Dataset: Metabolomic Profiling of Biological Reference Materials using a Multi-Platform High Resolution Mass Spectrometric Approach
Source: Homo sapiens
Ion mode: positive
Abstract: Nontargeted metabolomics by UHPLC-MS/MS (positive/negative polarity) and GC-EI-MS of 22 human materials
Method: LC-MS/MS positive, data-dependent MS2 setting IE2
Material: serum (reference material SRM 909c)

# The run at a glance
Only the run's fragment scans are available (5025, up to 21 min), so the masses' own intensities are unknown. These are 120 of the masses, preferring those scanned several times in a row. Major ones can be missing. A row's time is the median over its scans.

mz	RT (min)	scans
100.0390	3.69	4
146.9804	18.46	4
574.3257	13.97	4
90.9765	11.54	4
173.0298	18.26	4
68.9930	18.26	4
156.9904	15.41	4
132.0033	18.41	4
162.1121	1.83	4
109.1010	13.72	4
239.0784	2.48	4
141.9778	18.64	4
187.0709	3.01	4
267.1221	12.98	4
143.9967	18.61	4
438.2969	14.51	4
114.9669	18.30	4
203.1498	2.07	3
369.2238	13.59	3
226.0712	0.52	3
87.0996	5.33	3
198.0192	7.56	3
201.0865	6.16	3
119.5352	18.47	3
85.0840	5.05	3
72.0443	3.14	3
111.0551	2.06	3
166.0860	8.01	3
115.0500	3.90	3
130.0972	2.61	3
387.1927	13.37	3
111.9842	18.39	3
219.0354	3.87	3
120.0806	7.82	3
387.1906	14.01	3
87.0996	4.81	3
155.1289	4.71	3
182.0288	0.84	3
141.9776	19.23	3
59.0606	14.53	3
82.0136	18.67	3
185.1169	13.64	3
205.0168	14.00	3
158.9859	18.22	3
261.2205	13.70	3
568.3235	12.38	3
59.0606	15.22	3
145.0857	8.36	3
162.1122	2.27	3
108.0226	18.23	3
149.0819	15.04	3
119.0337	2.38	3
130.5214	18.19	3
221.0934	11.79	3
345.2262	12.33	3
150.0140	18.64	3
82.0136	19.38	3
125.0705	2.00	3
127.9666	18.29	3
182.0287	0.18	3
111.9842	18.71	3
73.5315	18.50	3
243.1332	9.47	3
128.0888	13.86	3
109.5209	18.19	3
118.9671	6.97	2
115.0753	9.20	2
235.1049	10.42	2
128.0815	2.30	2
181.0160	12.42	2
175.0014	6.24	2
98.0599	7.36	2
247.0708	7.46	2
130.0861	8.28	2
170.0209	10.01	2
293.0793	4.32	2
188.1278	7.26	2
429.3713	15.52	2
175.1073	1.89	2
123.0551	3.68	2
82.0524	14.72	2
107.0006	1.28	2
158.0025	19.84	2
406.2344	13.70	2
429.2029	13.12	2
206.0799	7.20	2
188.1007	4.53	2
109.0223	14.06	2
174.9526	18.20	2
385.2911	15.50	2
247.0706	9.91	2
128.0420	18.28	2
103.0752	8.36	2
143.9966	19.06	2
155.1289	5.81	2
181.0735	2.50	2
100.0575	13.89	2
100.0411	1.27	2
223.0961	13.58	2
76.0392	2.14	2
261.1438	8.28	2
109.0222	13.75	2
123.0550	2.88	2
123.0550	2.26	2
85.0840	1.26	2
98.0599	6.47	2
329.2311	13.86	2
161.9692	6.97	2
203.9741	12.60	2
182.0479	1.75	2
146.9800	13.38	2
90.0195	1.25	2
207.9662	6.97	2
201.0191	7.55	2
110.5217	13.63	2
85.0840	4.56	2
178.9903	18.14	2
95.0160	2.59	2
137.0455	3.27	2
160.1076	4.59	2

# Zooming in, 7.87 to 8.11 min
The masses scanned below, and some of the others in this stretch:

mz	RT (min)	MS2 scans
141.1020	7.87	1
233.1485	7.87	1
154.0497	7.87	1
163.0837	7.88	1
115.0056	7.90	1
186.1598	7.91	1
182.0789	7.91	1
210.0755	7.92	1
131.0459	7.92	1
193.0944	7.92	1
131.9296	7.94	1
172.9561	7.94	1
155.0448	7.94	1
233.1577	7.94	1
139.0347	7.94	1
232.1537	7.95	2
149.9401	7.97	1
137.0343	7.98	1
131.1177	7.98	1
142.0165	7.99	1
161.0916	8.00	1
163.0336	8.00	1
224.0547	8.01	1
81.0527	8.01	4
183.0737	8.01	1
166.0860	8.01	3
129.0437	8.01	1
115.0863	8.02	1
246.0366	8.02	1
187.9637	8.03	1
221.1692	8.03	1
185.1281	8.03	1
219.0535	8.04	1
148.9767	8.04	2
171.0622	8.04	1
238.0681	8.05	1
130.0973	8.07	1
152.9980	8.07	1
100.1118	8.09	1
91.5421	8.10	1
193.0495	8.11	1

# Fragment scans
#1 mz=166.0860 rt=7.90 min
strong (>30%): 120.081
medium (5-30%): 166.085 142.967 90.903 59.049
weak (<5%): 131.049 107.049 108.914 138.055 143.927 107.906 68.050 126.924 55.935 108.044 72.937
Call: Likely Phenylalanine, NC(Cc1ccccc1)C(=O)O (C9H11NO2, [M+H]+). (p = 0.89). Class: Carboxylic acids and derivatives.
Fragment ions:
166.085: precursor
131.049: C9H7O+ loss of H2O + NH3
120.081: C8H10N+ phenylalanine immonium
107.049: C7H7O+ loss of C2H5NO
59.049: C3H7O+
Ranked candidates for C9H11NO2 [M+H]+:
Phenylalanine, NC(Cc1ccccc1)C(=O)O 89%
not listed 11%

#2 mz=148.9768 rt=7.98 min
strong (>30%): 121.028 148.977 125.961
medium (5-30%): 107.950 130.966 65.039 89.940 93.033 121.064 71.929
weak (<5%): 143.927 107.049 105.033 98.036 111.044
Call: Likely iron adduct ion: FeC2H7NO3+. (p = 0.97)

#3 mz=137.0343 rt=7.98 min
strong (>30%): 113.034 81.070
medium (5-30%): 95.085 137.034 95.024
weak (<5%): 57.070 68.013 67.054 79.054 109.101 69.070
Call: Ion formula probably C6H5N2O2+.

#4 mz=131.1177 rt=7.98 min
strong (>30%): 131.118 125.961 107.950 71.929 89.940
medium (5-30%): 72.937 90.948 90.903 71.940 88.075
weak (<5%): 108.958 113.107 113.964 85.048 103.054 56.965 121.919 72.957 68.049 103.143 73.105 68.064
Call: The ion is C6H15N2O+. Much of the strong signal is not assigned to this ion.

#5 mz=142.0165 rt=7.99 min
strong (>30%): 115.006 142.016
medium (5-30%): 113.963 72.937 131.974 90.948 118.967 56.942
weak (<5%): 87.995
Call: Ion formula probably C5H5ClN3+. (p = 0.60).
Fragment ions:
142.016: precursor
115.006: C4H4ClN2+ loss of HCN
Ranked candidates for C5H4ClN3 [M+H]+:
2-(4-chloropyrazol-1-yl)acetonitrile, N#CCn1cc(Cl)cn1 13%
N#CCc1[nH]cnc1Cl (in silico) 6%
not listed 81%

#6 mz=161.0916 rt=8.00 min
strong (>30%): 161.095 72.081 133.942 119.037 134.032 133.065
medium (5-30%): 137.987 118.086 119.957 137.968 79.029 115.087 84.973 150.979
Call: Ion C6H13N2O3+, likely [M+H]+ of C6H12N2O3; structure open.

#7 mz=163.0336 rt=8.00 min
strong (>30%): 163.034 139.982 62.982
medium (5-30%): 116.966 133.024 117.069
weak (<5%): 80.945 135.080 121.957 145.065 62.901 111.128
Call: Likely inorganic or metal-containing ion. (p = 0.80)

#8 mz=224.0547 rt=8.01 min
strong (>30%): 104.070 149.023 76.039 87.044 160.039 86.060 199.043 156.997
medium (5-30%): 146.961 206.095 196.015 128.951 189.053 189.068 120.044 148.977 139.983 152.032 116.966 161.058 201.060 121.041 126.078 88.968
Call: The ion is C10H10NO5+. A better scan would help confirm this.

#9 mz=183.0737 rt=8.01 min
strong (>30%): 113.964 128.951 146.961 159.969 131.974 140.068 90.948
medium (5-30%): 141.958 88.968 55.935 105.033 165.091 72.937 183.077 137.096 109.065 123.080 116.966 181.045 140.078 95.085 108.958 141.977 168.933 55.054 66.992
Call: Comes out with scan 6, and together they fit one molecule, C6H12N2O3, as [M+H]+ there and [M+Na]+ here. The ion is then C6H12N2NaO3+.

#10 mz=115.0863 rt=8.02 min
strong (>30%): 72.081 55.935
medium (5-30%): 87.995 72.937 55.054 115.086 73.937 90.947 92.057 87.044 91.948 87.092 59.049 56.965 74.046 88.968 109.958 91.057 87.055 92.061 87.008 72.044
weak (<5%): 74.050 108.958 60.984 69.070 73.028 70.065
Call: The ion is C5H11N2O+.

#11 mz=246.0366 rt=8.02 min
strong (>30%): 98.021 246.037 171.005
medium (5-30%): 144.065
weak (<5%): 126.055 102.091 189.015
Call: Ion C10H9NNaO5+, likely [M+Na]+ of C10H9NO5; structure open. (p = 0.87).
Fragment ions:
246.037: precursor
98.021: C2H5NNaO2+
Ranked candidates for C10H9NO5 [M+Na]+:
2-(methylcarbamoyloxycarbonyl)benzoic acid, CNC(=O)OC(=O)c1ccccc1C(=O)O 9%
NC(=O)COC(=O)c1ccccc1C(=O)O (in silico) 9%
2-(2-carboxyacetamido)benzoic acid, O=C(O)CC(=O)Nc1ccccc1C(=O)O 7%
not listed 75%

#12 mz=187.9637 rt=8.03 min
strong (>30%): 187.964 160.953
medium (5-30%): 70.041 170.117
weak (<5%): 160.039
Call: Precursor loses HCN to 160.953. Formula: undetermined. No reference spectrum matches.

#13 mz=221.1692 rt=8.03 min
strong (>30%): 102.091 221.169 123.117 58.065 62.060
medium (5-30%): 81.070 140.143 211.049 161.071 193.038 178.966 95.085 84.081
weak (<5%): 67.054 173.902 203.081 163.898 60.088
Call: Small ions: 102.091 C5H12NO+, 62.060 C2H8NO+, 58.065 C3H8N+. Formula: undetermined. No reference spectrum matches.

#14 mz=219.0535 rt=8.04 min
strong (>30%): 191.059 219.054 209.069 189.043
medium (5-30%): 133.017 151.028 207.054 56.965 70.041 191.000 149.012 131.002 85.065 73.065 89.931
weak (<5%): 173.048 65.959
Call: Likely calcium adduct ion: CaC7H15O5+. (p = 0.92)

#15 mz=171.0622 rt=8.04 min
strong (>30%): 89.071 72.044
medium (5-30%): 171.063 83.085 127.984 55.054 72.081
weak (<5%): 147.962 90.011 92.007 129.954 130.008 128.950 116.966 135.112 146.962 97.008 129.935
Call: Ion formula probably C6H12NaO4+.

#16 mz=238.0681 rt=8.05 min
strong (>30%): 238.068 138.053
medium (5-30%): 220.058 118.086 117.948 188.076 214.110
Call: Ion formula probably C9H13NNaO5+. (p = 0.87).
Fragment ions:
238.068: precursor
220.058: C9H11NNaO4+ loss of H2O
138.053: C5H9NNaO2+
118.086: C5H12NO2+

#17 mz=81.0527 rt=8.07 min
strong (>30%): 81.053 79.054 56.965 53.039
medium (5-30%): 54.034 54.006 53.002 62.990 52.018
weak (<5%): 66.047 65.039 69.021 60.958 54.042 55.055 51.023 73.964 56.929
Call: Formula: undetermined. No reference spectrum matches.

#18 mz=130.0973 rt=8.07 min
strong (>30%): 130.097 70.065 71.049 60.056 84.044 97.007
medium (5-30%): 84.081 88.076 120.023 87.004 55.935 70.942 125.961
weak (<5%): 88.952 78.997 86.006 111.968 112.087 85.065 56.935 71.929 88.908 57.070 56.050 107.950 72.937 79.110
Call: The ion is C5H12N3O+. (p = 0.98).
Fragment ions:
130.097: precursor
112.087: C5H10N3+ loss of H2O
88.076: C4H10NO+ loss of CH2N2
84.044: C4H6NO+ loss of CH6N2
71.049: C4H7O+ loss of CH5N3
70.065: C4H8N+ loss of CH4N2O
Ranked candidates for C5H11N3O [M+H]+:
4-guanidinobutanal, N=C(N)NCCCC=O 24%
2-hydroxypyrrolidine-1-carboximidamide, N=C(N)N1CCCC1O 4%
not listed 72%

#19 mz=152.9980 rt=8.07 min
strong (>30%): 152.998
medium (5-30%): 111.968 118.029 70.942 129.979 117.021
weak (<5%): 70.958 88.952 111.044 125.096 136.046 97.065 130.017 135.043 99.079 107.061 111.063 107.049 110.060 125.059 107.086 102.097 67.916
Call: Precursor loses HCl to 117.021. Formula: undetermined. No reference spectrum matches.

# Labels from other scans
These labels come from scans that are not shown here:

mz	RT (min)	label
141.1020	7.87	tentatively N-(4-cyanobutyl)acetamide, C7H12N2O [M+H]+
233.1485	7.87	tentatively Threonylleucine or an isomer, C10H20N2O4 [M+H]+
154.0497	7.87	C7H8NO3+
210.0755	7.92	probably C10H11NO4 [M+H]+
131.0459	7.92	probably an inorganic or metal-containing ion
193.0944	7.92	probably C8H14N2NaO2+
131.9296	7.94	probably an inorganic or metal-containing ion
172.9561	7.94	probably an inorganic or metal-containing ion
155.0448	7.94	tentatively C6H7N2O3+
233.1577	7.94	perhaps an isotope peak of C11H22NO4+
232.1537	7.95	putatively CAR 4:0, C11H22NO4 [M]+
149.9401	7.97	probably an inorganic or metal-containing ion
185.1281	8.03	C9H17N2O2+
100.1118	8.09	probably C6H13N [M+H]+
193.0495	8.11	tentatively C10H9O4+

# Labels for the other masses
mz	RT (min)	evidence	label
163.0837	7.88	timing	probably [M+Na]+ of the molecule that gives 141.1020 (tentatively N-(4-cyanobutyl)acetamide)
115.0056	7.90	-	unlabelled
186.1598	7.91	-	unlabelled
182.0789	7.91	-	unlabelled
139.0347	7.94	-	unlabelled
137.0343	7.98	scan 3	tentatively C6H5N2O2+
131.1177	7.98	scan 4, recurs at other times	probably C6H15N2O+ (the spectrum may be mixed) (perhaps background, or a peak's tail)
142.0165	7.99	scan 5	tentatively C5H5ClN3+
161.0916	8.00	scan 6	probably C6H12N2O3 [M+H]+
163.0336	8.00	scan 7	probably an inorganic or metal-containing ion
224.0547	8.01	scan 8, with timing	probably [M+H]+ of the molecule that gives 246.0366 (C10H9NO5)
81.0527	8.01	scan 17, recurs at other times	unlabelled (perhaps background, or a peak's tail)
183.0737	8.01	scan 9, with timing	probably [M+Na]+ of the molecule that gives 161.0916 (C6H12N2O3)
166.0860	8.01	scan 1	likely Phenylalanine, C9H11NO2 [M+H]+
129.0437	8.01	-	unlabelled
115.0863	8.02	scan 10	probably C5H11N2O+
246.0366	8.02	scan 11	probably C10H9NO5 [M+Na]+
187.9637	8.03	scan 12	unlabelled
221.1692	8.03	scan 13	unlabelled
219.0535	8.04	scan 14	probably a calcium adduct ion
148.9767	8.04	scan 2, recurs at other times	probably an iron adduct ion (perhaps background, or a peak's tail)
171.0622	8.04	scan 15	tentatively C6H12NaO4+
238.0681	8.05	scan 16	tentatively C9H13NNaO5+
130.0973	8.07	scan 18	C5H12N3O+
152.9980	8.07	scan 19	unlabelled
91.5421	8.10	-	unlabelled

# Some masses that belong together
- At 7.87 min, 2 masses probably come from one molecule, tentatively N-(4-cyanobutyl)acetamide (C7H12N2O): 141.1020 [M+H]+ and 163.0837 [M+Na]+.
- At 8.00 min, 2 masses probably come from one molecule, C6H12N2O3: 161.0916 [M+H]+ and 183.0737 [M+Na]+.
- At 8.02 min, 2 masses probably come from one molecule, C10H9NO5: 246.0366 [M+Na]+ and 224.0547 [M+H]+.